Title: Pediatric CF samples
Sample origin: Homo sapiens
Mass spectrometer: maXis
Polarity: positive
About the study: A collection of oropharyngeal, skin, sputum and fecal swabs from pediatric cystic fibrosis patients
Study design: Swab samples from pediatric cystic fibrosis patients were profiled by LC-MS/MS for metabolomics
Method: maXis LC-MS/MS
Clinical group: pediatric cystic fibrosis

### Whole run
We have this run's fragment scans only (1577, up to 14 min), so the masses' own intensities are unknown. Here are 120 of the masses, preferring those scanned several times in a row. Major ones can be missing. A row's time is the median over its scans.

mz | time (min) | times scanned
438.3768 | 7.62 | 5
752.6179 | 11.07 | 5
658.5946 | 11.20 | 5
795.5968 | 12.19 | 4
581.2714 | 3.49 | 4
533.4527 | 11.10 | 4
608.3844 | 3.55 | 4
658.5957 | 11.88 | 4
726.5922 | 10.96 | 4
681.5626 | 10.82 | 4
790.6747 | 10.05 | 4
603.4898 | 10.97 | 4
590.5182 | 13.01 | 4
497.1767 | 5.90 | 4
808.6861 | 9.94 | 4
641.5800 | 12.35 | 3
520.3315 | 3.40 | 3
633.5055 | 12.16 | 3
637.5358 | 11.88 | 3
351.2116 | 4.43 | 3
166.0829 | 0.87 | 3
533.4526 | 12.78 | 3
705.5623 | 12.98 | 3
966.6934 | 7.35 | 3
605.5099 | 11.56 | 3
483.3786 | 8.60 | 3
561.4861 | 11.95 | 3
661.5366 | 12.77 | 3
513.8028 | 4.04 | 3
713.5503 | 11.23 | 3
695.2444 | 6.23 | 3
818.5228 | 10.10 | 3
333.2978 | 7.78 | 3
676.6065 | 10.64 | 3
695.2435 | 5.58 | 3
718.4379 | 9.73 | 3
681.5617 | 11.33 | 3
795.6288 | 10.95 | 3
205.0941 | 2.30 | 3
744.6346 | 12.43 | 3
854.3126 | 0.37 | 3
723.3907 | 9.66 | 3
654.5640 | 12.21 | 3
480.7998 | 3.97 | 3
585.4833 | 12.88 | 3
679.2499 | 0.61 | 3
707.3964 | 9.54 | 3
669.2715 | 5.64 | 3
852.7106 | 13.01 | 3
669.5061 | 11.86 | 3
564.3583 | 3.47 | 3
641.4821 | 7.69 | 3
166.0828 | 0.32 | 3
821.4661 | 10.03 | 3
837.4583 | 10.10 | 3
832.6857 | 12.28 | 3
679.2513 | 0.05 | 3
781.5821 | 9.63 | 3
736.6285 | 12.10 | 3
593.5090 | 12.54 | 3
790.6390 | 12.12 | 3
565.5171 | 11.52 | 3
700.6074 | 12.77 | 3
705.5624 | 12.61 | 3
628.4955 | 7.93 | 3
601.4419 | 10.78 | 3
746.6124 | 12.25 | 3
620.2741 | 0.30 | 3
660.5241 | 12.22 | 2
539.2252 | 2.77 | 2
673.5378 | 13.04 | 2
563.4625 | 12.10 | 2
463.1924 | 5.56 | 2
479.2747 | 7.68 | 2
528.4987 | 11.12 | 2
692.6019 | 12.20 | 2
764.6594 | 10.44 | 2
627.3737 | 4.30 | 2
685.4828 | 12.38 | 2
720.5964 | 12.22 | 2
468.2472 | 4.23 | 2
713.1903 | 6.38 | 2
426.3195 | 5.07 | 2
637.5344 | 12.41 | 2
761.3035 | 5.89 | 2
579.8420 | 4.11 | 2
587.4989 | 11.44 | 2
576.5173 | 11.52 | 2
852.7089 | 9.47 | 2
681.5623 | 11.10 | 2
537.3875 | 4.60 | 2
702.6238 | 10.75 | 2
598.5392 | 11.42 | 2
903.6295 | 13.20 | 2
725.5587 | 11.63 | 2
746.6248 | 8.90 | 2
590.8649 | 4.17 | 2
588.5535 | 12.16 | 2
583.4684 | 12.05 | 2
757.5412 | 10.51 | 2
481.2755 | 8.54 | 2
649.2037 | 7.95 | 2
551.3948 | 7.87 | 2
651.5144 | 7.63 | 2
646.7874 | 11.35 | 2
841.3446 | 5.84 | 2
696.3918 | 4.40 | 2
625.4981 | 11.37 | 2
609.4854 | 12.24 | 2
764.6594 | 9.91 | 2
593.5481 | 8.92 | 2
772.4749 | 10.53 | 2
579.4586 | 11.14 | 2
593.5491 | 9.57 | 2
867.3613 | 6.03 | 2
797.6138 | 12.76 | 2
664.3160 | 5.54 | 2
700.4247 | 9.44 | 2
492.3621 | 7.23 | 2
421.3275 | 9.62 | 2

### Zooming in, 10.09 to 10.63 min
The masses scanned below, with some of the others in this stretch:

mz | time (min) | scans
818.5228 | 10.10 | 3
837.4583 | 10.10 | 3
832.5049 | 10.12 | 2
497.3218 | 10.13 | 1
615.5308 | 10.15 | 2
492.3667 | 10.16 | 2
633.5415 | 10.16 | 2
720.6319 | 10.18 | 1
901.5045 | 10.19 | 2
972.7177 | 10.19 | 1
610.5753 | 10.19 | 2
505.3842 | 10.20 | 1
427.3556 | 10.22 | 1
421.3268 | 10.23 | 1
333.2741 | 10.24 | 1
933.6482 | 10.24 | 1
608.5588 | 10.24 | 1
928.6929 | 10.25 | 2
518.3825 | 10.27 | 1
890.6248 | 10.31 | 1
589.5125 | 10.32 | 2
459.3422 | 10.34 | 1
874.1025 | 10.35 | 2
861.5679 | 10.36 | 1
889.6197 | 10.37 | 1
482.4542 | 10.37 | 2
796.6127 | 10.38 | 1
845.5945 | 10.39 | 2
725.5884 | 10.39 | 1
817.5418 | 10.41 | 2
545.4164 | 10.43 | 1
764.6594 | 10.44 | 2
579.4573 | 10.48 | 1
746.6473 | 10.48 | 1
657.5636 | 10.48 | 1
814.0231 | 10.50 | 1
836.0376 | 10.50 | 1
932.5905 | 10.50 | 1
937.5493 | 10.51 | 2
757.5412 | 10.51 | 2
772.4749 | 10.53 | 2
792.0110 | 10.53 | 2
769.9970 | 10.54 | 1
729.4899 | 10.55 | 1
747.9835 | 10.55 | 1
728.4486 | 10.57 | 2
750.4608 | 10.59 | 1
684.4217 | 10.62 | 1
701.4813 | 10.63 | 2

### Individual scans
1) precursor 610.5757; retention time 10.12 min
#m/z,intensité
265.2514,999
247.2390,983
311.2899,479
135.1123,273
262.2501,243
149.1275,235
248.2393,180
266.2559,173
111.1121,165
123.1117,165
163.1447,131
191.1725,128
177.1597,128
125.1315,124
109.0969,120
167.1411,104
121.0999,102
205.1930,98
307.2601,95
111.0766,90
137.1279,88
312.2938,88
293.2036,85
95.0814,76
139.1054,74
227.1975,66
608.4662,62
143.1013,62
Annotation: Tentatively 8-[(Z)-octadec-9-enoyl]oxyicosanoic acid, CCCCCCCCC=CCCCCCCCC(=O)OC(CCCCCCCCCCCC)CCCCCCC(=O)O or a related isomer (C38H72O4, [M+NH4]+). Much of the strong signal is not assigned to this ion.

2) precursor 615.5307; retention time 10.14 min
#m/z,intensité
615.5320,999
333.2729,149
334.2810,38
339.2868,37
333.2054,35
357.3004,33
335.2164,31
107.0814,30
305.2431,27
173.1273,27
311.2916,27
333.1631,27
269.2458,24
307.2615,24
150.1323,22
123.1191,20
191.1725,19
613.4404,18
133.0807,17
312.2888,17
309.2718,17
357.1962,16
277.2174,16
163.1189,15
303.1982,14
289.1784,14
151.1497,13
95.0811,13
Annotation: Low-mass fragments fit 107.0814 C3H11N2O2+. Candidate ion formulas, none certain: C35H71N2O6+, score 0.12.

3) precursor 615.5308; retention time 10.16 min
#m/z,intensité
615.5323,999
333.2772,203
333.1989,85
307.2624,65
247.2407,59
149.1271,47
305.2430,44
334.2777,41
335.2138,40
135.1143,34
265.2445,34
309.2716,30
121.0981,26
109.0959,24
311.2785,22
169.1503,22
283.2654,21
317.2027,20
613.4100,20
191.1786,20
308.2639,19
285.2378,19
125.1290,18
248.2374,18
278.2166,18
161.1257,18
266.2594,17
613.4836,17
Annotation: Tentatively 2-[(Z)-octadec-9-enoyl]oxyicosanoic acid, CCCCCCCCC=CCCCCCCCC(=O)OC(CCCCCCCCCCCCCCCCCC)C(=O)O or a related isomer (C38H72O4, [M+Na]+). This ion alone may not settle the call.
Fragment ions:
615.5323 precursor
307.2624 C20H35O2+
305.2430 C18H34NaO2+
247.2407 C18H31+
191.1786 C14H23+

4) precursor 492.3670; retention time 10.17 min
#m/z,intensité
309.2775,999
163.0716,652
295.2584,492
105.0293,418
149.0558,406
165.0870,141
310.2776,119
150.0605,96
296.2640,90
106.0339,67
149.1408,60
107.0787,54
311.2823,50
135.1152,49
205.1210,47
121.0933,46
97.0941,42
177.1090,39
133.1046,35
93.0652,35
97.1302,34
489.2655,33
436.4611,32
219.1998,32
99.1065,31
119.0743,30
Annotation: Tentative composition C29H50NO5+. This scan alone may not settle the call. Much of the strong signal is not assigned to this ion.

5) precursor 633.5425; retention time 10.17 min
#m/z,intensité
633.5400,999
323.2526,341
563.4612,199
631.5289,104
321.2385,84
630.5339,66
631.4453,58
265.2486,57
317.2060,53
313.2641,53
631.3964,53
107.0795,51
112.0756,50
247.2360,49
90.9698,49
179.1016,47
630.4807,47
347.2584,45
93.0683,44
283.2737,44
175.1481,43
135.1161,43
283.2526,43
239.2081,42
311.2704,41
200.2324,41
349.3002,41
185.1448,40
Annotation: Low-mass fragments fit 135.1161 C10H15+, 112.0756 C6H10NO+.

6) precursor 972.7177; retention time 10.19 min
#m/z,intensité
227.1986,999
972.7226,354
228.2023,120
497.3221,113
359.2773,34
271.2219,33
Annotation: Ion formula C50H102NO16+; adduct and structure open. This scan alone may not settle the call.

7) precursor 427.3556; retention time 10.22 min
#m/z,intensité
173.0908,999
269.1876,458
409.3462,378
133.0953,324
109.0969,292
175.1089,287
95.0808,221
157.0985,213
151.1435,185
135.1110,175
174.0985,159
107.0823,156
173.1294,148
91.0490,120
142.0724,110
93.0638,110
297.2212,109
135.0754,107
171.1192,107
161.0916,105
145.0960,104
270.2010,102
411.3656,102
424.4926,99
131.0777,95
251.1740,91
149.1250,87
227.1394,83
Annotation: Ion formula C29H47O2+; adduct and structure open. Much of the strong signal is not assigned to this ion.

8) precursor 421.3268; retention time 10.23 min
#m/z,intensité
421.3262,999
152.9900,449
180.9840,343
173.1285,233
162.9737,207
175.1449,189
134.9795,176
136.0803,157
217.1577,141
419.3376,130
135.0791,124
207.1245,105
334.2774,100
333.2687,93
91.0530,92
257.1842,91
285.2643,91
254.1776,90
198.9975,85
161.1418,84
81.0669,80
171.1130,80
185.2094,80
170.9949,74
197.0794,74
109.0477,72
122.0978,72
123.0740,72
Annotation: Not annotated.

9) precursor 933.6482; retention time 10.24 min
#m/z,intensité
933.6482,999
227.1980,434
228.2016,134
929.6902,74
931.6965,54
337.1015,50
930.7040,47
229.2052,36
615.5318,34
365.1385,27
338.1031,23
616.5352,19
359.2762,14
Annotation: Tentative composition C48H94NaO15+. This ion alone may not settle the call.

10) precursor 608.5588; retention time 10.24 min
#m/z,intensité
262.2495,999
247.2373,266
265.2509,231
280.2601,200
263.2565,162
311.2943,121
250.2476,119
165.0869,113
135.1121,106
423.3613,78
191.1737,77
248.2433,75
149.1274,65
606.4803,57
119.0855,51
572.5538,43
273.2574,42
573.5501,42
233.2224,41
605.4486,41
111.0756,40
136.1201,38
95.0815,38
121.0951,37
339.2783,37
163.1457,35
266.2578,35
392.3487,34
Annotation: Ion formula C38H74NO4+; adduct and structure open. Much of the strong signal is not assigned to this ion.

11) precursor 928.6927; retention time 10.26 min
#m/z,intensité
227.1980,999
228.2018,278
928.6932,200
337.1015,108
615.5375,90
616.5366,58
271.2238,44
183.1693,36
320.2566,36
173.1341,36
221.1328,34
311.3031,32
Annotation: Ion formula C48H98NO15+; adduct and structure open. This scan alone may not settle the call. Much of the strong signal is not assigned to this ion.

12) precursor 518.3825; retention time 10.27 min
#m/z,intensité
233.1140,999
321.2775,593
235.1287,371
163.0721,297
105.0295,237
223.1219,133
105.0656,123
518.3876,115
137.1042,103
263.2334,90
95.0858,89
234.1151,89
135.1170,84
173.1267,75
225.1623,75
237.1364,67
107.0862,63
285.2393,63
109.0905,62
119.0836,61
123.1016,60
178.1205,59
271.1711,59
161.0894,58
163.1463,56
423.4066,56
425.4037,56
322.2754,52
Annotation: Low-mass fragments fit 135.1170 C10H15+, 105.0656 C3H9N2O2+, 95.0858 C7H11+.

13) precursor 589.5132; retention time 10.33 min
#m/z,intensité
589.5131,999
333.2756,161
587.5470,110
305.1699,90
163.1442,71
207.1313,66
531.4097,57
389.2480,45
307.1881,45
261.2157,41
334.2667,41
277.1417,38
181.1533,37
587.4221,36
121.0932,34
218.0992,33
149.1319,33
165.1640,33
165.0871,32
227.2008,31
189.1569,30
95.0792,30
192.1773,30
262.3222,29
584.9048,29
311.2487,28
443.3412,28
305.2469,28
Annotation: Low-mass fragments fit 165.1640 C12H21+, 149.1319 C11H17+.

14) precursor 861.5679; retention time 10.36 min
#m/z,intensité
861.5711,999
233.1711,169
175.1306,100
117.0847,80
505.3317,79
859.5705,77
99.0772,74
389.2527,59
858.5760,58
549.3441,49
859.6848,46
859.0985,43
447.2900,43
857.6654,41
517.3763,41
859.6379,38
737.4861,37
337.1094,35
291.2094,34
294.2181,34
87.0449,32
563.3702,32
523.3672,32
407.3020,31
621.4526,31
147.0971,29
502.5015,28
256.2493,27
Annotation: Tentative composition C44H86KO13+. This ion alone may not settle the call.

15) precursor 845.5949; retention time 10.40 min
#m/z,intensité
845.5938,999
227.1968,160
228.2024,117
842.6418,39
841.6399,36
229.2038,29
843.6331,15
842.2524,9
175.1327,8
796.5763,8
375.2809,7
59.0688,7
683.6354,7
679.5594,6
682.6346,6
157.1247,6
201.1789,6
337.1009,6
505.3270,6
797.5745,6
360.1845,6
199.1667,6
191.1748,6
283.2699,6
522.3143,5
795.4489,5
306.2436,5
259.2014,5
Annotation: Tentative composition C46H85O13+. This ion alone may not settle the call.

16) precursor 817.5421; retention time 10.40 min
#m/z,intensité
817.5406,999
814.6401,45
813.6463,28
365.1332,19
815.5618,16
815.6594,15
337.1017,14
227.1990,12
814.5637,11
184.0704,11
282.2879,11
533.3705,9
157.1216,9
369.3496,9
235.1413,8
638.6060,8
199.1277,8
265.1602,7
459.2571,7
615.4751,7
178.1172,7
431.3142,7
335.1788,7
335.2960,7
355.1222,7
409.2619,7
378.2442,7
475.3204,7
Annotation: Tentative composition C42H82KO12+. This ion alone may not settle the call.

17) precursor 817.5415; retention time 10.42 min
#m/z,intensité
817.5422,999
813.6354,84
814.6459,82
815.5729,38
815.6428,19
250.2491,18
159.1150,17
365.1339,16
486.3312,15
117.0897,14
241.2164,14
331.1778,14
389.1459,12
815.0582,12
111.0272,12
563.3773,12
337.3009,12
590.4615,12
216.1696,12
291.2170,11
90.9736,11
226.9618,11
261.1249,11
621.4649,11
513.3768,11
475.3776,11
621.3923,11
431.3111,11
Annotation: Tentative composition C42H82KO12+. This ion alone may not settle the call.

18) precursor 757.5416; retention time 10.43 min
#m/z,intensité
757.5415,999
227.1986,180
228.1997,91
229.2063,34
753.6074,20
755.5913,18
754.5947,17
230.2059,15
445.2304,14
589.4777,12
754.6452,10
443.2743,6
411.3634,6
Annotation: Tentative composition C40H78NaO11+. This ion alone may not settle the call.

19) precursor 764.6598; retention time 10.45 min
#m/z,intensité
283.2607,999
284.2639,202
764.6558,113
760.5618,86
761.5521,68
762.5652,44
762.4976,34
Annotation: Tentative composition C43H90NO9+. This scan alone may not settle the call.

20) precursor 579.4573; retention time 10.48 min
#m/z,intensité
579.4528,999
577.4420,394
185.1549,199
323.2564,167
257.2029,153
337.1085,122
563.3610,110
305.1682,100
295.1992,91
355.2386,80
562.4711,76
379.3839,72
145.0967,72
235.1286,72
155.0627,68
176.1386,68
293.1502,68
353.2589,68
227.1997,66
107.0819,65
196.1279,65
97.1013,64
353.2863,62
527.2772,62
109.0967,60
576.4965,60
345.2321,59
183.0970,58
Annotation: Low-mass fragments fit 145.0967 C6H13N2O2+, 97.1013 C7H13+.

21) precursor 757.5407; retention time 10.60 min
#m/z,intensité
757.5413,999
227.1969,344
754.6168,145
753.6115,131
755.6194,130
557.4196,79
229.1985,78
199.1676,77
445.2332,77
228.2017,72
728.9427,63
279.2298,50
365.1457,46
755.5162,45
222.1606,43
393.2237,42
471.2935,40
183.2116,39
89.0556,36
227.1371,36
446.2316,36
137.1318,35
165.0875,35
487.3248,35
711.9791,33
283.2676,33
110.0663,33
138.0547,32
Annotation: Low-mass fragments fit 138.0547 C7H8NO2+, 137.1318 C10H17+.

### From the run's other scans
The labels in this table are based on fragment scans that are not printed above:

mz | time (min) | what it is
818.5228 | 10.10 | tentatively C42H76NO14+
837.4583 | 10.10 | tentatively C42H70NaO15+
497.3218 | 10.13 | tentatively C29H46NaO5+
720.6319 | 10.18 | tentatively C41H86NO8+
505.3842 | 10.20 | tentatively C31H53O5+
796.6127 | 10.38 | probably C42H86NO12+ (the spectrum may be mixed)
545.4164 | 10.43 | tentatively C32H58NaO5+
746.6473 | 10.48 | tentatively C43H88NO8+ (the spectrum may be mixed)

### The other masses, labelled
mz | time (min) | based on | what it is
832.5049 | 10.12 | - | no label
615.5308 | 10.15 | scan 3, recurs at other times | tentatively 2-[(Z)-octadec-9-enoyl]oxyicosanoic acid or an isomer, C38H72O4 [M+Na]+ (perhaps background, or a peak's tail)
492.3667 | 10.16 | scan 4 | tentatively C29H50NO5+ (the spectrum may be mixed)
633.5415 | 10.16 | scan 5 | no label
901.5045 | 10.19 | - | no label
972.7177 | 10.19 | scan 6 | probably C50H102NO16+
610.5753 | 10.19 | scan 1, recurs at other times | tentatively 8-[(Z)-octadec-9-enoyl]oxyicosanoic acid or an isomer, C38H72O4 [M+NH4]+ (the spectrum may be mixed) (perhaps background, or a peak's tail)
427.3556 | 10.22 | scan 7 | probably C29H47O2+ (the spectrum may be mixed)
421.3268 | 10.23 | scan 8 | no label
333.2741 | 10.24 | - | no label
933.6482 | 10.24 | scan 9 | tentatively C48H94NaO15+
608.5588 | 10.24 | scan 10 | probably C38H74NO4+ (the spectrum may be mixed)
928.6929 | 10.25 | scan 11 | probably C48H98NO15+ (the spectrum may be mixed)
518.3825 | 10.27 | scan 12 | no label
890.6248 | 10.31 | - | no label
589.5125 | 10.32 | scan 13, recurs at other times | no label (perhaps background, or a peak's tail)
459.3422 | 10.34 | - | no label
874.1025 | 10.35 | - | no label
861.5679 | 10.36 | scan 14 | tentatively C44H86KO13+
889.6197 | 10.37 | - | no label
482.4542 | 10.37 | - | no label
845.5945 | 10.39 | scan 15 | tentatively C46H85O13+
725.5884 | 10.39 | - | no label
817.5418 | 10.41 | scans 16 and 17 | tentatively C42H82KO12+
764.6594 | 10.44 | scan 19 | tentatively C43H90NO9+
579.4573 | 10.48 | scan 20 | no label
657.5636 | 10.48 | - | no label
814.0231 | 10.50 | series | likely an ethoxylated polymer, one of a series 44.026 Da apart in neutral mass
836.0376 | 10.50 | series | likely an ethoxylated polymer, one of a series 44.026 Da apart in neutral mass
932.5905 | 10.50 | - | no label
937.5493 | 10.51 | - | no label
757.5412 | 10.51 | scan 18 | tentatively C40H78NaO11+
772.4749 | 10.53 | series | likely an ethoxylated polymer, one of a series 44.026 Da apart in neutral mass
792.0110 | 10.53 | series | likely an ethoxylated polymer, one of a series 44.026 Da apart in neutral mass
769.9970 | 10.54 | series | likely an ethoxylated polymer, one of a series 44.026 Da apart in neutral mass
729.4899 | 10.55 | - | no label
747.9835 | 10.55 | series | likely an ethoxylated polymer, one of a series 44.026 Da apart in neutral mass
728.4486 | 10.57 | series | likely an ethoxylated polymer, one of a series 44.026 Da apart in neutral mass
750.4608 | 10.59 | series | likely an ethoxylated polymer, one of a series 44.026 Da apart in neutral mass
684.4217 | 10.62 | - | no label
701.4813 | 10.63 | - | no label